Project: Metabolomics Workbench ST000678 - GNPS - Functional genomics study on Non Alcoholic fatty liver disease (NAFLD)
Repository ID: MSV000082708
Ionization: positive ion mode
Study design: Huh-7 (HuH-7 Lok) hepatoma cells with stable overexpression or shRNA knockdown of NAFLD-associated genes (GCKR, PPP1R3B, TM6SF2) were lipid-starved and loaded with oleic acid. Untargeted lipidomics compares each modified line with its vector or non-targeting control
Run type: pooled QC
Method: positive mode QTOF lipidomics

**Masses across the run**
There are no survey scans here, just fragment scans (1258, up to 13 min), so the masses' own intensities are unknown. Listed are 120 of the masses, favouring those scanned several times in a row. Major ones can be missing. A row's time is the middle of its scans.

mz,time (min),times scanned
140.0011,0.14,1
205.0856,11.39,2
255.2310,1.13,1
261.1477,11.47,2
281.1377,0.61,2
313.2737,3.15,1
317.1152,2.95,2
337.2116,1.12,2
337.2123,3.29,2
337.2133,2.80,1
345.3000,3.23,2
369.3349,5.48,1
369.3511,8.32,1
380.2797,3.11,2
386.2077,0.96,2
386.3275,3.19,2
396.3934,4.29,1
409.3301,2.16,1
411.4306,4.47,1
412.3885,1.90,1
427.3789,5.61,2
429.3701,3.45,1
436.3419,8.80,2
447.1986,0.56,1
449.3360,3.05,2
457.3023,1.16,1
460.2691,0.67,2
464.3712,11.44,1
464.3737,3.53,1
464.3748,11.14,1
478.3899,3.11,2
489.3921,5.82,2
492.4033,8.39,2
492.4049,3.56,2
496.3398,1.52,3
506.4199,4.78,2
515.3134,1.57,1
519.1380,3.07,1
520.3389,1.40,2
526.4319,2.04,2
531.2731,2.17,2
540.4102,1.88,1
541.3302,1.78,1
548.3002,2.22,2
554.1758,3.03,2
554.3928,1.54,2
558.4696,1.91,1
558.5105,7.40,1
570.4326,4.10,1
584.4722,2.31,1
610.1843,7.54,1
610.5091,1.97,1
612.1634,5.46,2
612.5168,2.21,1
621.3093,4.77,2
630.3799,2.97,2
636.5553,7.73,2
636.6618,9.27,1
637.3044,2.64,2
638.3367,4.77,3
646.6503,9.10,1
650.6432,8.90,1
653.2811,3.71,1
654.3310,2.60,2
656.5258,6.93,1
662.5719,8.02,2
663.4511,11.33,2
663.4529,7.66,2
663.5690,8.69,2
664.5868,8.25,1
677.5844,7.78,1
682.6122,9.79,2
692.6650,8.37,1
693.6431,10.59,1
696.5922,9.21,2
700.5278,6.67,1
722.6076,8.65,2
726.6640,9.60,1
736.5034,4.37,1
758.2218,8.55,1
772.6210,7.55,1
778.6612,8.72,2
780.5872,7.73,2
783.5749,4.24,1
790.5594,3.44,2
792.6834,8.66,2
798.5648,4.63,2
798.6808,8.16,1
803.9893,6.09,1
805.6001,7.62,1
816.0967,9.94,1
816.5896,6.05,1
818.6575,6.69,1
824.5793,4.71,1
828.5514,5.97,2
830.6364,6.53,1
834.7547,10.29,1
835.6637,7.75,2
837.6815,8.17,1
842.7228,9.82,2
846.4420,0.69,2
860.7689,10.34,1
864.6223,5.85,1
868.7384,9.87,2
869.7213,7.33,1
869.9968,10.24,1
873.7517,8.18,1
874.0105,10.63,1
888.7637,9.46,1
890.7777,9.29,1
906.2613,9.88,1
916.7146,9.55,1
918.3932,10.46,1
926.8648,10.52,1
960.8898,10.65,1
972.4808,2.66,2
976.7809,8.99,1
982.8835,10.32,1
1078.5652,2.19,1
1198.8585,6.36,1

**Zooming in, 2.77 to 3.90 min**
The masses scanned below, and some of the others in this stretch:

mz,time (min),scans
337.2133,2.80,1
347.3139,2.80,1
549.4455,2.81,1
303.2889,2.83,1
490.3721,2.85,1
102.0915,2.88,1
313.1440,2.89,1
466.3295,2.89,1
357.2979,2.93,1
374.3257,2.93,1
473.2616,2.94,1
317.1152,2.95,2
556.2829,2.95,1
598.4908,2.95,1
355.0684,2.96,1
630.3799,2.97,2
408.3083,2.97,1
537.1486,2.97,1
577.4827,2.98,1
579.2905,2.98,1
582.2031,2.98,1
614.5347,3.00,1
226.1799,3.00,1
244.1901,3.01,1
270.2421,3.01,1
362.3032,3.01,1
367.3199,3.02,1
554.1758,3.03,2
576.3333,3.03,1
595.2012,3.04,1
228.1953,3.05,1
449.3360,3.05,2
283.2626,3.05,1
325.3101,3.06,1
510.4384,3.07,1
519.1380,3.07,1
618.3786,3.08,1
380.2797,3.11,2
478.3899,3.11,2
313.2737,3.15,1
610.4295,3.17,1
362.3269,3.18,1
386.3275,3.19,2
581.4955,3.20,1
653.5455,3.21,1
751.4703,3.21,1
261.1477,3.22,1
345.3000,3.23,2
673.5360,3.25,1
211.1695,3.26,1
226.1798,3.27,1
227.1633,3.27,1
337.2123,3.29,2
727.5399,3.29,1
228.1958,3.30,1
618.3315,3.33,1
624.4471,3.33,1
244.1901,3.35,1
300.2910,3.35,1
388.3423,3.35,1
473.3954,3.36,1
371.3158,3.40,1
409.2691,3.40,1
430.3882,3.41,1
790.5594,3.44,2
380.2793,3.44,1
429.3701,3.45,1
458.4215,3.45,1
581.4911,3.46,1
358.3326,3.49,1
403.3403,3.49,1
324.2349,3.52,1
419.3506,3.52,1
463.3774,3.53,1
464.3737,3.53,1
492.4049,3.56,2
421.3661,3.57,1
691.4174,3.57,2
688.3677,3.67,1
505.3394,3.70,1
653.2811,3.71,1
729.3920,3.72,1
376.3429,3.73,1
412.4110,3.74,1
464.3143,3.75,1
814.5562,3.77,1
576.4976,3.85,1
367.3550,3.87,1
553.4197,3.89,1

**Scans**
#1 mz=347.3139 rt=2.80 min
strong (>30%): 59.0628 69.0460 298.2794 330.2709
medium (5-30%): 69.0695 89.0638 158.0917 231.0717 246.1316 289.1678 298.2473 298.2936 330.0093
By mass alone: 69.0695 C5H9+. No formula scored well. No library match.

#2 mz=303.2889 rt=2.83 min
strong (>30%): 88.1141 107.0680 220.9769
Tentative composition C18H39O3+. This ion alone may not settle the call.

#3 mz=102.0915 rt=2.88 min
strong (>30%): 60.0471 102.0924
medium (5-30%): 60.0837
Tentative composition C5H12NO+.

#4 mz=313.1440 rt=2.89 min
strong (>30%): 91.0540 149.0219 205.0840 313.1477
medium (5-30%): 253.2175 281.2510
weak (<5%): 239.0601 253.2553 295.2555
Ion formula C19H21O4+; adduct and structure open. This scan alone may not settle the call.

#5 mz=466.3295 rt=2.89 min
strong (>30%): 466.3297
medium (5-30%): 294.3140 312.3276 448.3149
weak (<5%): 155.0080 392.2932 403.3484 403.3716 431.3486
Likely formula C23H48NO6P ([M+H]+, ion C23H49NO6P+). (p = 0.98). Likely class: Glycerophospholipids.
Fragment ions: 466.3297 precursor; 392.2932 C20H43NO4P+ loss of C3H6O2; 312.3276 C20H42NO+; 294.3140 C20H40N+

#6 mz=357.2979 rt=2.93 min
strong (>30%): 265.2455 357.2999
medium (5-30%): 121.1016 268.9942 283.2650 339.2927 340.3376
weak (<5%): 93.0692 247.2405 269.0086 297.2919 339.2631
Tentative composition C21H41O4+.

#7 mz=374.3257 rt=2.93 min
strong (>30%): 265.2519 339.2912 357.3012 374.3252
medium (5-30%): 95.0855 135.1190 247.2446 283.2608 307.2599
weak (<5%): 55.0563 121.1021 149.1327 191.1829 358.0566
Likely the lipid MG 18:1 (C21H40O4, [M+NH4]+). (p = 0.89).
Fragment ions: 374.3252 precursor; 357.3012 C21H41O4+ loss of NH3; 339.2912 C21H39O3+ loss of H2O + NH3; 265.2519 C18H33O+; 149.1327 C11H17+; 121.1021 C9H13+; 95.0855 C7H11+

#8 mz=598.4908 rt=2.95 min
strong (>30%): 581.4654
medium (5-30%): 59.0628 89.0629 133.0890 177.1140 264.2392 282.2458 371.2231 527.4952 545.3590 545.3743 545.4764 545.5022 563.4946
Ion formula C31H68NO9+; adduct and structure open. This scan alone may not settle the call.

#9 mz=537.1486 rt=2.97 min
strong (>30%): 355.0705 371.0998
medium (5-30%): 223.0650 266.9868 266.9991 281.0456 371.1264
Reads as siloxane background ion. (p = 0.95)

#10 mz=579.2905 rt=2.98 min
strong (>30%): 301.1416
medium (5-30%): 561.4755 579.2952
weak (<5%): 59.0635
Ion formula C32H44NaO8+; adduct and structure open. (p = 0.96)

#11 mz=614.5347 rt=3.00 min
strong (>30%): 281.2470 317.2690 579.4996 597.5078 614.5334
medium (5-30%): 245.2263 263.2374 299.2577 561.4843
Likely formula C36H68O6 ([M+NH4]+, ion C36H72NO6+). (p = 0.91).
Fragment ions: 614.5334 precursor; 597.5078 C36H69O6+ loss of NH3; 579.4996 C36H67O5+ loss of H2O + NH3; 561.4843 C36H65O4+ loss of 2 H2O + NH3; 317.2690 C18H37O4+; 299.2577 C18H35O3+; 281.2470 C18H33O2+; 263.2374 C18H31O+; 245.2263 C18H29+

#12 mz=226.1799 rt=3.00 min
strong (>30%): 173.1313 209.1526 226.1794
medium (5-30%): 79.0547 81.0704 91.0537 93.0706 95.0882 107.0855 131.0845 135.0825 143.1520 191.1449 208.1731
Ion formula C13H24NO2+; adduct and structure open. This scan alone may not settle the call.

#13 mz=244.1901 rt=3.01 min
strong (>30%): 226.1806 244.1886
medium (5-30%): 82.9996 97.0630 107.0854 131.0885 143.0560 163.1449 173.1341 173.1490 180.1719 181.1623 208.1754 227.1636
Mass differences fit NH3 to 227.1636, H2O to 226.1806. No formula scored well. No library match.

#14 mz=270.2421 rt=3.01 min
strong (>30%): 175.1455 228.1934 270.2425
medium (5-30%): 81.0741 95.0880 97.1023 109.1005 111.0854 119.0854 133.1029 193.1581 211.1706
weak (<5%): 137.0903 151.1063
By mass alone: 109.1005 C8H13+. No formula scored well. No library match.

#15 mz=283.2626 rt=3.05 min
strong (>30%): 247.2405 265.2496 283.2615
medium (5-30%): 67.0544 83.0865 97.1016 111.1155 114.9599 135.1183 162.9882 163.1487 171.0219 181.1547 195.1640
Ion formula C18H35O2+; adduct and structure open.

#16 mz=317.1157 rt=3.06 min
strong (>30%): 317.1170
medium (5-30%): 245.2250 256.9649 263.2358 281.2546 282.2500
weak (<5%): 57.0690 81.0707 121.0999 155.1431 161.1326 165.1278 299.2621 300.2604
By mass alone: 165.1278 C11H17O+, 161.1326 C12H17+, 81.0707 C6H9+, 57.0690 C4H9+. No formula scored well. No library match.

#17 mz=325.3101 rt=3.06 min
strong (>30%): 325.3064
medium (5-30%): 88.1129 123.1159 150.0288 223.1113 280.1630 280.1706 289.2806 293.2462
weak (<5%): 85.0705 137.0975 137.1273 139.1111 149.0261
By mass alone: 123.1159 C9H15+, 88.1129 C5H14N+. No formula scored well. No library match.

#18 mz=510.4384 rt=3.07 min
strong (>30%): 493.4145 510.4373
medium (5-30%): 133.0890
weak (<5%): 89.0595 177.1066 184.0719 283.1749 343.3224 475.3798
Tentative formulas, best first: C33H56N3O+, score 0.60. Top candidate: [M+H]+ of C33H55N3O. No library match.

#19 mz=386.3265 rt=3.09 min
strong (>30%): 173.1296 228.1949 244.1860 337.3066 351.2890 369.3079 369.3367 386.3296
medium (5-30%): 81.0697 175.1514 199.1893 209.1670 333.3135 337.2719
Mass differences fit H2O + NH3 to 351.2890. By mass alone: 81.0697 C6H9+. No formula scored well. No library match.

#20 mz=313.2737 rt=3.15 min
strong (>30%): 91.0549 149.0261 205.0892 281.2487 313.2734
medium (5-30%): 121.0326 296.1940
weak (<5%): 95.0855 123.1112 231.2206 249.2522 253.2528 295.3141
Tentative composition C19H37O3+. This spectrum alone may not be enough to confirm it.

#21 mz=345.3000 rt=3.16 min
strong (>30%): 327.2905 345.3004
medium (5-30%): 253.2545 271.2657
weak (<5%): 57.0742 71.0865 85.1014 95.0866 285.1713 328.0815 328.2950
A weak lead: MG 17:0, C20H40O4, [M+H]+. This scan alone may not settle the call. (p = 0.52).
Fragment ions: 345.3004 precursor; 327.2905 C20H39O3+ loss of H2O

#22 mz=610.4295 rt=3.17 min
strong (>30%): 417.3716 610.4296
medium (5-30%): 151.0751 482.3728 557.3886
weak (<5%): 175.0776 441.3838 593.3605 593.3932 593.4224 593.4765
Ion formula C34H60NO8+; adduct and structure open. (p = 1.00). Likely class: Prenol lipids.
Fragment ions: 610.4296 precursor; 557.3886 C30H55NO8+•; 482.3728 C32H50O3+•; 417.3716 C28H49O2+; 151.0751 C9H11O2+

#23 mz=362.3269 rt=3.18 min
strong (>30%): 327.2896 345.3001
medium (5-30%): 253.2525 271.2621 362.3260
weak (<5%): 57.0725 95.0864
Comes out with scan 21, and the two masses fit one molecule, C20H40O4, as [M+H]+ there and [M+NH4]+ here. Likely the lipid MG 17:0 (C20H40O4, [M+NH4]+). (p = 0.83).
Fragment ions: 362.3260 precursor; 345.3001 C20H41O4+ loss of NH3; 327.2896 C20H39O3+ loss of H2O + NH3; 271.2621 C17H35O2+ loss of C3H9NO2; 253.2525 C17H33O+

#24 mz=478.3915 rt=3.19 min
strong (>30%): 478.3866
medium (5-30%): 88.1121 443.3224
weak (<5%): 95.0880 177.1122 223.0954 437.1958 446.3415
Tentative composition C29H52NO4+. This scan alone may not settle the call. (p = 0.76).
Fragment ions: 478.3866 precursor; 446.3415 C28H46O4+•; 223.0954 C12H15O4+; 88.1121 C5H14N+

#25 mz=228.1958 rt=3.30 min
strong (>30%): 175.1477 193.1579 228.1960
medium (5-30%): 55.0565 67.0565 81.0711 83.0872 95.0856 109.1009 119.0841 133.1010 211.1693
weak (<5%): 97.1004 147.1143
Ion formula C13H26NO2+; adduct and structure open. (p = 1.00). Likely class: Fatty Acyls.
Fragment ions: 228.1960 precursor; 211.1693 C13H23O2+ loss of NH3; 193.1579 C13H21O+ loss of H2O + NH3; 175.1477 C13H19+ loss of 2 H2O + NH3; 133.1010 C10H13+; 109.1009 C8H13+; 97.1004 C7H13+; 95.0856 C7H11+

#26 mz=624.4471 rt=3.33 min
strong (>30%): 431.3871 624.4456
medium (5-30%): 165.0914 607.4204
Likely formula C35H58O8 ([M+NH4]+, ion C35H62NO8+). (p = 1.00).
Structure candidates for C35H58O8 [M+NH4]+, most likely first: Cc1c(C)c2c(c(C)c1OC1OC(C(=O)O)C(O)C(O)C1O)CCC(C)(CCCC(C)CCCC(C)CCCC(C)C)O2 (in silico): 0.23; not listed: 0.77
Fragment ions: 624.4456 precursor; 607.4204 C35H59O8+ loss of NH3; 431.3871 C29H51O2+; 165.0914 C10H13O2+

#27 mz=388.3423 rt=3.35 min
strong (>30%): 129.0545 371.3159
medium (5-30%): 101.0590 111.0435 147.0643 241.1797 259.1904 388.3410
Ion formula C22H46NO4+; adduct and structure open. (p = 1.00). Likely class: Fatty Acyls.
Fragment ions: 388.3410 precursor; 371.3159 C22H43O4+ loss of NH3; 259.1904 C14H27O4+; 147.0643 C6H11O4+; 129.0545 C6H9O3+; 111.0435 C6H7O2+; 101.0590 C5H9O2+

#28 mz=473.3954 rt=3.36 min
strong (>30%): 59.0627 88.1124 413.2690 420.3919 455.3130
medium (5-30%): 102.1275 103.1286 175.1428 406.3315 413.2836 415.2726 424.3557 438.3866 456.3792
By mass alone: 102.1275 C6H16N+, 88.1124 C5H14N+. No formula scored well. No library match.

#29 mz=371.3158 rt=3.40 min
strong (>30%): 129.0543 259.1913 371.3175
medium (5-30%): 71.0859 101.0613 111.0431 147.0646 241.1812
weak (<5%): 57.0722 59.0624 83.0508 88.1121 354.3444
Ion formula C22H43O4+; adduct and structure open. (p = 1.00). Likely class: Fatty Acyls.
Fragment ions: 371.3175 precursor; 259.1913 C14H27O4+; 147.0646 C6H11O4+; 129.0543 C6H9O3+; 111.0431 C6H7O2+; 71.0859 C5H11+

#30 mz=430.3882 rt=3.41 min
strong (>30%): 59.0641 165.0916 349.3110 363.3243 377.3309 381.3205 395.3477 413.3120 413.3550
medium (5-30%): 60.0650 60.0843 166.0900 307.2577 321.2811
By mass alone: 165.0916 C10H13O2+. No formula scored well. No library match.

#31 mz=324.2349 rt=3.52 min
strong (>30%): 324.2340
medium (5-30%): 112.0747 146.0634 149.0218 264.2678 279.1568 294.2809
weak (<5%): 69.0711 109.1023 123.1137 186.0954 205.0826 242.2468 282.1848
Tentative formulas, best first: C19H34NOS+, score 0.65. Top candidate: [M+H]+ of C19H33NOS. If C19H34NOS+: peaks explained: 264.2678 C18H34N+, 242.2468 C15H32NO+, 186.0954 C9H16NOS+, 146.0634 C6H12NOS+, 112.0747 C6H10NO+. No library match.

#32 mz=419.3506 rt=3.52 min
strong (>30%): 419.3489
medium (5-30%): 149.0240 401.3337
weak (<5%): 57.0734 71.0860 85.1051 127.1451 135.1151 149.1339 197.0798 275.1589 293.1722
Tentative composition C27H47O3+. This spectrum alone may not be enough to confirm it.

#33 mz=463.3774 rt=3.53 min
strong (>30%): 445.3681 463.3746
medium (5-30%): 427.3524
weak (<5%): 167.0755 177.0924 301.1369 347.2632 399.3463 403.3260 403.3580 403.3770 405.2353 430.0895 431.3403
Tentative composition C29H51O4+. (p = 0.76).
Structure candidates for C29H50O4 [M+H]+, most likely first: Alpha-Tocospiro A, CC(=O)C1(O)C(C)=C(C)C(=O)C12CCC(C)(CCCC(C)CCCC(C)CCCC(C)C)O2: 0.09; CC(=O)C12OC(C)(CCCC(C)CCCC(C)CCCC(C)C)CCC1(O)C(=O)C(C)=C2C: 0.03; CC(C)CCCC(C)C1CCC2C3CC4(OCCO4)C4CC(O)CC(O)C4(C)C3CCC12C: 0.03; not listed: 0.85
Fragment ions: 463.3746 precursor; 445.3681 C29H49O3+ loss of H2O; 403.3580 C27H47O2+ loss of C2H4O2; 399.3463 C24H47O4+ loss of C5H4

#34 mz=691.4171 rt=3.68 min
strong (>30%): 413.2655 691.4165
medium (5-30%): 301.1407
Ion formula C40H60NaO8+; adduct and structure open. (p = 0.95).
Fragment ions: 691.4165 precursor; 413.2655 C24H38NaO4+; 301.1407 C16H22NaO4+

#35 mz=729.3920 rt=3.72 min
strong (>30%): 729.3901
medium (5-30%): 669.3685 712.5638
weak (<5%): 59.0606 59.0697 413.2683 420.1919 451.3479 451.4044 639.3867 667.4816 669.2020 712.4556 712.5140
Mass differences fit C2H4O2 to 669.3685. By mass alone: 59.0606 C2H7N2+. No formula scored well. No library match.

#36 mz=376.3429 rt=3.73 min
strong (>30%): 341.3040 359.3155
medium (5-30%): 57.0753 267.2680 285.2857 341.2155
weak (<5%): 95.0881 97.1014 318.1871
Likely formula C21H42O4 ([M+NH4]+, ion C21H46NO4+). (p = 0.98). Likely class: Glycerolipids.
Fragment ions: 359.3155 C21H43O4+ loss of NH3; 341.3040 C21H41O3+ loss of H2O + NH3; 267.2680 C18H35O+

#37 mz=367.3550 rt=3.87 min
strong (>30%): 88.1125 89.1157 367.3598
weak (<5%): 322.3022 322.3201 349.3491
Tentative composition C24H47O2+.

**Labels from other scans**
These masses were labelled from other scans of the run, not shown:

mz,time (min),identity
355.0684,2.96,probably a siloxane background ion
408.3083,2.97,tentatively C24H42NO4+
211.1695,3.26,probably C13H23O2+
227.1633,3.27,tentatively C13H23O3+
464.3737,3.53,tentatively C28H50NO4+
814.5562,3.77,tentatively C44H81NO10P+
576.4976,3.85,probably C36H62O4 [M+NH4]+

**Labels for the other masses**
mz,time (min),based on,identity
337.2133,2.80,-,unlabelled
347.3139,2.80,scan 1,unlabelled
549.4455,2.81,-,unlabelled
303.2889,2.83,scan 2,tentatively C18H39O3+
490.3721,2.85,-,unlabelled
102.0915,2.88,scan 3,tentatively C5H12NO+
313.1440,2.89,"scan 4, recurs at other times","probably C19H21O4+ (perhaps background, or a peak's tail)"
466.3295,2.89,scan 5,probably C23H48NO6P [M+H]+
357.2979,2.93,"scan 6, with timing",probably [M+H]+ of the molecule that gives 374.3257 (likely MG 18:1)
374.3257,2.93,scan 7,"likely MG 18:1, C21H40O4 [M+NH4]+"
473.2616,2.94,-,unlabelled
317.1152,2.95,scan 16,unlabelled
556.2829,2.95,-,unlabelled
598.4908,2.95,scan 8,probably C31H68NO9+
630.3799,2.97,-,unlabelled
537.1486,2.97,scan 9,probably a siloxane background ion
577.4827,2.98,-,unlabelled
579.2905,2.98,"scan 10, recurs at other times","C32H44NaO8+ (perhaps background, or a peak's tail)"
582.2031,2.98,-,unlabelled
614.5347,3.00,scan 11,probably C36H68O6 [M+NH4]+
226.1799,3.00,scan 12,probably C13H24NO2+
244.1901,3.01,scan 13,unlabelled
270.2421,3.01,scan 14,unlabelled
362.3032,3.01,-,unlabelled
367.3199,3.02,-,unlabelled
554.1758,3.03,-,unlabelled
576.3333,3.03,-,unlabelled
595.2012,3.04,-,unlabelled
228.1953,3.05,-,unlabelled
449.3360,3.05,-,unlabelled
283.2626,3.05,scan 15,probably C18H35O2+
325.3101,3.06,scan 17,unlabelled
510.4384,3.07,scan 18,unlabelled
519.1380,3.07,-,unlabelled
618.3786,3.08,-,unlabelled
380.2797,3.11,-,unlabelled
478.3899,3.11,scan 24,tentatively C29H52NO4+
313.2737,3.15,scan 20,tentatively C19H37O3+
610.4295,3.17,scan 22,C34H60NO8+
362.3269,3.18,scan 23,"likely MG 17:0, C20H40O4 [M+NH4]+"
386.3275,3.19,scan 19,unlabelled
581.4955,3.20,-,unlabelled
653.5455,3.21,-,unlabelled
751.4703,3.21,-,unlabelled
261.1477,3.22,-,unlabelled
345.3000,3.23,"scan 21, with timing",probably [M+H]+ of the molecule that gives 362.3269 (likely MG 17:0)
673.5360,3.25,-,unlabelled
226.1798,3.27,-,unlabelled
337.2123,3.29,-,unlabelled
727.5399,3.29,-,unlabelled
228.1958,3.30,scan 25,C13H26NO2+
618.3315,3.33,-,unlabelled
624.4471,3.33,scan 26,probably C35H58O8 [M+NH4]+
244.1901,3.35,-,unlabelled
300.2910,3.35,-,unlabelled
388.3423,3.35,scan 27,C22H46NO4+
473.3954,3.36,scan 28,unlabelled
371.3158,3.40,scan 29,C22H43O4+
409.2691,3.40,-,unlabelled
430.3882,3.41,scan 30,unlabelled
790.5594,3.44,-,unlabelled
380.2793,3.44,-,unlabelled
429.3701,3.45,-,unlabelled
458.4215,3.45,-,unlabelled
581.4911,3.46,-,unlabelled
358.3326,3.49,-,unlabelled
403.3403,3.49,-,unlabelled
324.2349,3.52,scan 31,unlabelled
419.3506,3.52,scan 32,tentatively C27H47O3+
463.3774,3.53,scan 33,tentatively C29H51O4+
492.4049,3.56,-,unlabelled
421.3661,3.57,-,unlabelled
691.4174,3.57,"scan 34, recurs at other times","C40H60NaO8+ (perhaps background, or a peak's tail)"
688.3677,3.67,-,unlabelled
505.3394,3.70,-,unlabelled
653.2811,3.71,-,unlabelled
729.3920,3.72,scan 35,unlabelled
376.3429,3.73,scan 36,probably C21H42O4 [M+NH4]+
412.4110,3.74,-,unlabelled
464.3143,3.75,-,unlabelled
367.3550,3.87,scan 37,tentatively C24H47O2+
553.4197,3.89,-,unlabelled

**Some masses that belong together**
- At 2.93 min, 2 masses probably come from one molecule, likely MG 18:1 (C21H40O4): 374.3257 [M+NH4]+ and 357.2979 [M+H]+.
- At 3.18 min, 2 masses probably come from one molecule, likely MG 17:0 (C20H40O4): 362.3269 [M+NH4]+ and 345.3000 [M+H]+.